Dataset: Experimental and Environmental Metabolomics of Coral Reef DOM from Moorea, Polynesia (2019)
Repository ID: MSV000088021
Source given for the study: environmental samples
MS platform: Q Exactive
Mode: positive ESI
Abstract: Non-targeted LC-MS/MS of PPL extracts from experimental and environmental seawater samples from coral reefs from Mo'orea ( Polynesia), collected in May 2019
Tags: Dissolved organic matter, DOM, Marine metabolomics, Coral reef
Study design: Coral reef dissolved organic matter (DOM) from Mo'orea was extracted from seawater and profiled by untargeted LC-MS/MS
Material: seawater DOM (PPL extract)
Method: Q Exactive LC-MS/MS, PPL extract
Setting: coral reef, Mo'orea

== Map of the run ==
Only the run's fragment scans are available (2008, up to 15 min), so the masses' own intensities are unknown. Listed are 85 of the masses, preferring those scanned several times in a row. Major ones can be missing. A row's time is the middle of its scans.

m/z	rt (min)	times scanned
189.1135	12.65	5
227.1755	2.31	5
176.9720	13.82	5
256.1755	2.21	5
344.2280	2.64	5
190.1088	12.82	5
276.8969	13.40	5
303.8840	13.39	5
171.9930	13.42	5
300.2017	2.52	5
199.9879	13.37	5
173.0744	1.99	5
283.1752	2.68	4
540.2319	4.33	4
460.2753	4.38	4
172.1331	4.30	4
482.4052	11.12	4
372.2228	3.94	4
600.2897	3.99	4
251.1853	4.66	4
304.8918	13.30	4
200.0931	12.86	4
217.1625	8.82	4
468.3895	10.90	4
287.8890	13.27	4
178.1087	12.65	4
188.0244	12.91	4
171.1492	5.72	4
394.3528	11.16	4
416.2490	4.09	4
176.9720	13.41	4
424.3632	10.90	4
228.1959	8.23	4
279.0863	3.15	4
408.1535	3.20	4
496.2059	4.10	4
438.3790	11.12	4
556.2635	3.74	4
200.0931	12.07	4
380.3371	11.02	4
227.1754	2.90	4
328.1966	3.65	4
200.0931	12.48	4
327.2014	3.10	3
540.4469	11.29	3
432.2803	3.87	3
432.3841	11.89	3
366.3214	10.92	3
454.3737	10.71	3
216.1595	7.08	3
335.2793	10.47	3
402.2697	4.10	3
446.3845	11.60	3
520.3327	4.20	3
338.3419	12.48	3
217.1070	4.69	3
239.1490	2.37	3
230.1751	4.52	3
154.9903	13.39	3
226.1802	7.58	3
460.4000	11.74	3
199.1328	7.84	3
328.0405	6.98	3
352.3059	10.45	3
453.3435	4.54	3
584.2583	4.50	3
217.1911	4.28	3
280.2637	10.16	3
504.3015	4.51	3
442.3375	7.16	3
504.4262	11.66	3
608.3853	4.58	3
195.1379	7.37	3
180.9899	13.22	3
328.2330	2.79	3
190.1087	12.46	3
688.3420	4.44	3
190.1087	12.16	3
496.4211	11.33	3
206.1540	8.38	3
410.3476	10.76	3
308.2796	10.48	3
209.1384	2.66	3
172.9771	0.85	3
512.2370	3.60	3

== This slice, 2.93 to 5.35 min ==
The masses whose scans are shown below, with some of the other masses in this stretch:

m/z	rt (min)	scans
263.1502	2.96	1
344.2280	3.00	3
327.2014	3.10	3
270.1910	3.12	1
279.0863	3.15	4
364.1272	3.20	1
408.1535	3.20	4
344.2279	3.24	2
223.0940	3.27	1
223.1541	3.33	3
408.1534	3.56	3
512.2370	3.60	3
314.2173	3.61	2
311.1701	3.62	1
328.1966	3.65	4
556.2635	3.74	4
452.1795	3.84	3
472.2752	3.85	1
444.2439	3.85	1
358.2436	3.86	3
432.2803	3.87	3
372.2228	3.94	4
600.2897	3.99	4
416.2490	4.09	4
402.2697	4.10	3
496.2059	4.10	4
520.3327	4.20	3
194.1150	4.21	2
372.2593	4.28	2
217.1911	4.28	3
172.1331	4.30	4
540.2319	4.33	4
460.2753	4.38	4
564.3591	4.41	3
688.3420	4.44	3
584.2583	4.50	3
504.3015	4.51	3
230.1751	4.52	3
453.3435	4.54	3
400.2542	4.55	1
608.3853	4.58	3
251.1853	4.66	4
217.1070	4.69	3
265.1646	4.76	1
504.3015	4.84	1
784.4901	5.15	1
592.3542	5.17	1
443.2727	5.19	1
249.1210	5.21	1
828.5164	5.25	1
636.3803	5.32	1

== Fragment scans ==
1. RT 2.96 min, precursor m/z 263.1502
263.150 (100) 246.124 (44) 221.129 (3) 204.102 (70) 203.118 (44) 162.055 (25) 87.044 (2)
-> Ion C13H19N4O2+, likely [M+H]+ of C13H18N4O2; structure open. Confidence 0.75.
Ranked candidates for C13H18N4O2 [M+H]+: 0.42 dopargimine, N=C(N)NCCCC1=NCCc2cc(O)c(O)cc21 | 0.58 none of these

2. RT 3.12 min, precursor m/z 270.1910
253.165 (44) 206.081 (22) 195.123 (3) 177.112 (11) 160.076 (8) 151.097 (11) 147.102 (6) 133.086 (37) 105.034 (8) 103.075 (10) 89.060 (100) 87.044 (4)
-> Ion C11H28NO6+, likely [M+NH4]+ of C11H24O6; structure open. Confidence 0.97. Likely class: Organooxygen compounds.
Ranked candidates for C11H24O6 [M+NH4]+: 0.10 CC(CO)OCCOCCOCCOCCO (in silico) | 0.10 CC(O)COCCOCCOCCOCCO | 0.07 2,5,8,11,14-Pentaoxahexadecan-16-ol, COCCOCCOCCOCCOCCO | 0.73 none of these

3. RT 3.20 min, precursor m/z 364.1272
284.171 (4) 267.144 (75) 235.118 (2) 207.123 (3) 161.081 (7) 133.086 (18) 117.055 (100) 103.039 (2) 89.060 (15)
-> Ion C11H26NO10S+, likely [M+NH4]+ of C11H22O10S; structure open. Confidence 0.99.
Ranked candidates for C11H22O10S [M+NH4]+: 0.22 COC(=O)COCCOCCOCCOCCOS(=O)(=O)O (in silico) | 0.78 none of these

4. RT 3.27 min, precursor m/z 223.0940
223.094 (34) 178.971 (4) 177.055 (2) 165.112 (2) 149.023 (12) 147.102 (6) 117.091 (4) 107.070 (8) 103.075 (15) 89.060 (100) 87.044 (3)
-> The ion is C10H16NaO4+. This ion alone may not settle the call. Confidence 0.96.

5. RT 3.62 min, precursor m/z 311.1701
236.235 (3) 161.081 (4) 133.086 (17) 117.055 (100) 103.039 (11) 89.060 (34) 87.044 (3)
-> The ion is C13H27O8+. Confidence 1.00.

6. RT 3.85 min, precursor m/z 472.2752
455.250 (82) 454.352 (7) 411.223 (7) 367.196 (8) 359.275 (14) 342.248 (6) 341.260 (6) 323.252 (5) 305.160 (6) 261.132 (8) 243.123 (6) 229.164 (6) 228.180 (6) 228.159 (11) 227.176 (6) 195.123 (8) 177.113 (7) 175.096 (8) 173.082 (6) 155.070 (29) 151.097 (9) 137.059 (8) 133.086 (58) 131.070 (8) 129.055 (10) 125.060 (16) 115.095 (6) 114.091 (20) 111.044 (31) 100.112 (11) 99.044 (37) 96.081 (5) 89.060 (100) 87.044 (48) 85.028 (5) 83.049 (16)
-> The ion is C20H42NO11+. Confidence 0.97.

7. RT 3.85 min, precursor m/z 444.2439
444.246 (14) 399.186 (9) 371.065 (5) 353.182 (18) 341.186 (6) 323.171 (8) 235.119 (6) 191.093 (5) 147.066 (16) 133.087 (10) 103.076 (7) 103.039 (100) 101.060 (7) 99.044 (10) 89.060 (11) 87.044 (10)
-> Ion C18H38NO11+, likely [M+NH4]+ of C18H34O11; structure open. Confidence 0.95.
Ranked candidates for C18H34O11 [M+NH4]+: 0.12 CCOC(=O)COCCOCCOCCOCCOCCOCCOCC(=O)O (in silico) | 0.05 COC(=O)COCCOCCOCCOCCOCCOCCOCC(=O)OC | 0.05 COC(=O)CCOCCOCCOCCOCCOCCOCCOCC(=O)O | 0.78 none of these

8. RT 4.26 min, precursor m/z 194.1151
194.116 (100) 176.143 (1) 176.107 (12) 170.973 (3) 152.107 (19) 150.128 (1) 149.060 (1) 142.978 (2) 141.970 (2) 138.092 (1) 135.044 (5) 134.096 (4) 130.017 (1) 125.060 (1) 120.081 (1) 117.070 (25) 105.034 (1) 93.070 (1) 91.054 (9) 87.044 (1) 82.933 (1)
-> The ion is C9H17NNaO2+. This ion alone may not settle the call. Confidence 0.98.

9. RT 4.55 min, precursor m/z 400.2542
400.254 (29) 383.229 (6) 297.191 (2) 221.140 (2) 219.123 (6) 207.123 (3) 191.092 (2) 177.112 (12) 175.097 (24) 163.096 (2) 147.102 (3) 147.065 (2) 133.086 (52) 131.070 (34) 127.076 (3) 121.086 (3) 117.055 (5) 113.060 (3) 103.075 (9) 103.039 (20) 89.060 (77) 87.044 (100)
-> Ion C17H38NO9+, likely [M+NH4]+ of C17H34O9; structure open. Confidence 0.97.

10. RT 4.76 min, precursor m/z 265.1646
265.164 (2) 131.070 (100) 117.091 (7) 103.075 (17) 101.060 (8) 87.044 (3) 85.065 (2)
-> Ion C12H25O6+, likely [M+H]+ of C12H24O6; structure open. Confidence 0.97.
Ranked candidates for C12H24O6 [M+H]+: 0.15 CC(O)COC(C)COC(C)COC(C)C(=O)O (in silico) | 0.05 2-[2-(2-hydroxypropoxy)propoxy]propyl 2-hydroxypropanoate, CC(O)COC(C)COC(C)COC(=O)C(C)O | 0.03 18-Crown-6, C1COCCOCCOCCOCCOCCO1 | 0.77 none of these

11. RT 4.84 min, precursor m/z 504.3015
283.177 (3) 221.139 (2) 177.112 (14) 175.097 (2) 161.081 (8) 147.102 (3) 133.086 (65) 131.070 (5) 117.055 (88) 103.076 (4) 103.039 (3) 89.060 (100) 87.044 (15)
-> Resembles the [M+NH4]+ spectrum of undecaethylene glycol (OCCOCCOCCOCCOCCOCCOCCOCCOCCOCCOCCO, m/z 520.3328); the precursor differs by -CH4. So [M+NH4]+ of C21H42O12. The formula is firmer than the structure.

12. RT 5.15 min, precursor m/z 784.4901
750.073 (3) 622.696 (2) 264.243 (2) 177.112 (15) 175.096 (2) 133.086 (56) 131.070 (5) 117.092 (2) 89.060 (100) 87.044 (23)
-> [M+NH4]+ of C34H70O18, probably HO-PEG17-OH, OCCOCCOCCOCCOCCOCCOCCOCCOCCOCCOCCOCCOCCOCCOCCOCCOCCO. Confidence 0.87. Likely class: Organooxygen compounds.
Ranked candidates for C34H70O18 [M+NH4]+: 0.87 HO-PEG17-OH, OCCOCCOCCOCCOCCOCCOCCOCCOCCOCCOCCOCCOCCOCCOCCOCCOCCO | 0.13 none of these

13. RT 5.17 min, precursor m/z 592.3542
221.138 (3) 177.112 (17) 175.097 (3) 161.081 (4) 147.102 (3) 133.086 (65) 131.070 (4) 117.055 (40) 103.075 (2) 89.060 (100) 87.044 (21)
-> [M+NH4]+ of C25H50O14, probably COC(=O)COCCOCCOCCOCCOCCOCCOCCOCCOCCOCCOCCO. Confidence 0.72.
Ranked candidates for C25H50O14 [M+NH4]+: 0.72 COC(=O)COCCOCCOCCOCCOCCOCCOCCOCCOCCOCCOCCO | 0.28 none of these

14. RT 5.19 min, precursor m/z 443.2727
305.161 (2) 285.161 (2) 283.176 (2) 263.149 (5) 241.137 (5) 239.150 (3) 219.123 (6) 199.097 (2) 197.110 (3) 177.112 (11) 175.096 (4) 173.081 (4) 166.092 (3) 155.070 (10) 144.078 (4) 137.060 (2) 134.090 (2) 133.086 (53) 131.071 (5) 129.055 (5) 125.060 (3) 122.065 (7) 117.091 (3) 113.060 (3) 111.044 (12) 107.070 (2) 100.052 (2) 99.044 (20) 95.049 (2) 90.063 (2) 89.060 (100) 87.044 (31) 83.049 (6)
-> Small ions: 133.086 C6H13O3+, 111.044 C6H7O2+, 99.044 C5H7O2+, 89.060 C4H9O2+, 87.044 C4H7O2+. Often a marker: 133.086 (polyethylene glycol unit), 89.060 (polyethylene glycol unit); isomers are possible. No formula scored well. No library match.

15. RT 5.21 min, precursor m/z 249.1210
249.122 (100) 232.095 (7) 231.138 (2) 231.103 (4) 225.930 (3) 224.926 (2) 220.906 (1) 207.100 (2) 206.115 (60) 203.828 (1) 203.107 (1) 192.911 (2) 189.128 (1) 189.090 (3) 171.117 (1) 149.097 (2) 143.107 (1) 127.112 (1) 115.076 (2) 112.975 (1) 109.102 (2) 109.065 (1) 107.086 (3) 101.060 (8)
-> Losses from the precursor: NH3 to 232.095, HNCO to 206.115. Ion formula probably C11H18N2NaO3+. Confidence 0.67.

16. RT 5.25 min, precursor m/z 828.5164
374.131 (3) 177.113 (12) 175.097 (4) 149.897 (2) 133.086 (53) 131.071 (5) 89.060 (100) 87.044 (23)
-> [M+NH4]+ of C36H74O19, probably OCCOCCOCCOCCOCCOCCOCCOCCOCCOCCOCCOCCOCCOCCOCCOCCOCCOCCO. Confidence 0.70.
Ranked candidates for C36H74O19 [M+NH4]+: 0.70 OCCOCCOCCOCCOCCOCCOCCOCCOCCOCCOCCOCCOCCOCCOCCOCCOCCOCCO | 0.30 none of these

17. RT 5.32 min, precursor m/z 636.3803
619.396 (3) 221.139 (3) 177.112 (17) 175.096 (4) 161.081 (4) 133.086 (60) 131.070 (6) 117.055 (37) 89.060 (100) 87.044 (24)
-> Ion C27H58NO15+, likely [M+NH4]+ of C27H54O15; structure open. Confidence 0.96.
Ranked candidates for C27H54O15 [M+NH4]+: 0.13 O=C(O)CCOCCOCCOCCOCCOCCOCCOCCOCCOCCOCCOCCOCCO | 0.13 COC(=O)COCCOCCOCCOCCOCCOCCOCCOCCOCCOCCOCCOCCO | 0.74 none of these

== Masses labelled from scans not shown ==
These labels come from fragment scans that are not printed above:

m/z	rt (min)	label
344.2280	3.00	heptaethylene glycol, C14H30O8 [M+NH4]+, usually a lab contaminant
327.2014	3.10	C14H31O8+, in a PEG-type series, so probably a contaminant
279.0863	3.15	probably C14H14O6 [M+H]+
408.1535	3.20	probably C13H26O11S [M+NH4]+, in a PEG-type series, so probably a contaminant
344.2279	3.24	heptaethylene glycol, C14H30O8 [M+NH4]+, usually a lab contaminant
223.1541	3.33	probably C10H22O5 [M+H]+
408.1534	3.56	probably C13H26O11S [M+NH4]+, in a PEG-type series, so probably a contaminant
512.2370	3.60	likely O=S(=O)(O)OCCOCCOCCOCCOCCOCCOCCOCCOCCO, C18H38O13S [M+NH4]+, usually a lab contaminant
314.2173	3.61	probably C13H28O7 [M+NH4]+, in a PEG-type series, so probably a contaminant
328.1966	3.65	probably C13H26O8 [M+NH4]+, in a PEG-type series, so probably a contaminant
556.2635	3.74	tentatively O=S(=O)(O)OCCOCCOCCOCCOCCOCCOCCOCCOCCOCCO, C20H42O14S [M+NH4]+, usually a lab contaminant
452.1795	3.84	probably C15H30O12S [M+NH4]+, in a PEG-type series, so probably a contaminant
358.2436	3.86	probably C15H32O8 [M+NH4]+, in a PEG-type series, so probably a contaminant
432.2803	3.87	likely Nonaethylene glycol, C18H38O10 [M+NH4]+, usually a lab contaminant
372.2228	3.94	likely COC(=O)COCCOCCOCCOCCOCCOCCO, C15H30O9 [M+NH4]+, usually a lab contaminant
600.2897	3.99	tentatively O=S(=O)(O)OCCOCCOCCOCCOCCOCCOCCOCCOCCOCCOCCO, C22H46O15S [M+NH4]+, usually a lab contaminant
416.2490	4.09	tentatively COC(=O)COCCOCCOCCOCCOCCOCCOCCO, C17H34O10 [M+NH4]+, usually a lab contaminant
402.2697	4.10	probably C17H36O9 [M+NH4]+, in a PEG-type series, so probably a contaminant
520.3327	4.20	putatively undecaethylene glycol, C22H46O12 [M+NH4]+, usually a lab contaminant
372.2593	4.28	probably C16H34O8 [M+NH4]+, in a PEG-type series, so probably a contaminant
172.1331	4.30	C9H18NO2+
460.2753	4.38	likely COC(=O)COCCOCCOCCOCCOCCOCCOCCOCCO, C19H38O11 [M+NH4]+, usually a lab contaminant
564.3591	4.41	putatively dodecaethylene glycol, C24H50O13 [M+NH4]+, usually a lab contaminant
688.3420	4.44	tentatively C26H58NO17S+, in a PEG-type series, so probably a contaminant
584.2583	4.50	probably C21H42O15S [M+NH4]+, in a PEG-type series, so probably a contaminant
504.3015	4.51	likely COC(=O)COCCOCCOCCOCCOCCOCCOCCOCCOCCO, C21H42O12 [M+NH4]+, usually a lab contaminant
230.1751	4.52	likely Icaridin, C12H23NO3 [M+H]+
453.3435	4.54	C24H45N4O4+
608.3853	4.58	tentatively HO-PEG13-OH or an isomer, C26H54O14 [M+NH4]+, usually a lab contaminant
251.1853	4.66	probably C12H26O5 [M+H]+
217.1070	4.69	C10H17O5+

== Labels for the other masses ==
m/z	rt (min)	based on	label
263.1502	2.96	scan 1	probably C13H18N4O2 [M+H]+
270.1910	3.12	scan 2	probably C11H24O6 [M+NH4]+, in a PEG-type series, so probably a contaminant
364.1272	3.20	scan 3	probably C11H22O10S [M+NH4]+, in a PEG-type series, so probably a contaminant
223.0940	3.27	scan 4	probably C10H16NaO4+
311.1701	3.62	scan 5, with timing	probably [M+H]+ of the molecule that gives 328.1966 (C13H26O8), in a PEG-type series, so probably a contaminant
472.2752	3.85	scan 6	C20H42NO11+, in a PEG-type series, so probably a contaminant
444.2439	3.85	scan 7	probably C18H34O11 [M+NH4]+
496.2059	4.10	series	probably an ethoxylated polymer, one of a series with steps of C2H4O
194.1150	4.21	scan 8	probably C9H17NNaO2+
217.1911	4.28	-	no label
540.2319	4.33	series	probably an ethoxylated polymer, one of a series with steps of C2H4O
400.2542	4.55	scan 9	probably C17H34O9 [M+NH4]+, in a PEG-type series, so probably a contaminant
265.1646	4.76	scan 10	probably C12H24O6 [M+H]+
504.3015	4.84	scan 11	probably C21H42O12 [M+NH4]+, in a PEG-type series, so probably a contaminant
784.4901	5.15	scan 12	likely HO-PEG17-OH, C34H70O18 [M+NH4]+, usually a lab contaminant
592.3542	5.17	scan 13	likely COC(=O)COCCOCCOCCOCCOCCOCCOCCOCCOCCOCCOCCO, C25H50O14 [M+NH4]+, usually a lab contaminant
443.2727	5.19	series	probably an ethoxylated polymer, one of a series with steps of C2H4O
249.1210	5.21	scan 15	tentatively C11H18N2NaO3+
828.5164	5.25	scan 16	likely OCCOCCOCCOCCOCCOCCOCCOCCOCCOCCOCCOCCOCCOCCOCCOCCOCCOCCO, C36H74O19 [M+NH4]+, usually a lab contaminant
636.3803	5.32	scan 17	probably C27H54O15 [M+NH4]+, in a PEG-type series, so probably a contaminant

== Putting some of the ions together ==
- At 3.65 min, 2 masses probably come from one molecule, C13H26O8, in a PEG-type series, so probably a contaminant: 328.1966 [M+NH4]+ and 311.1701 [M+H]+.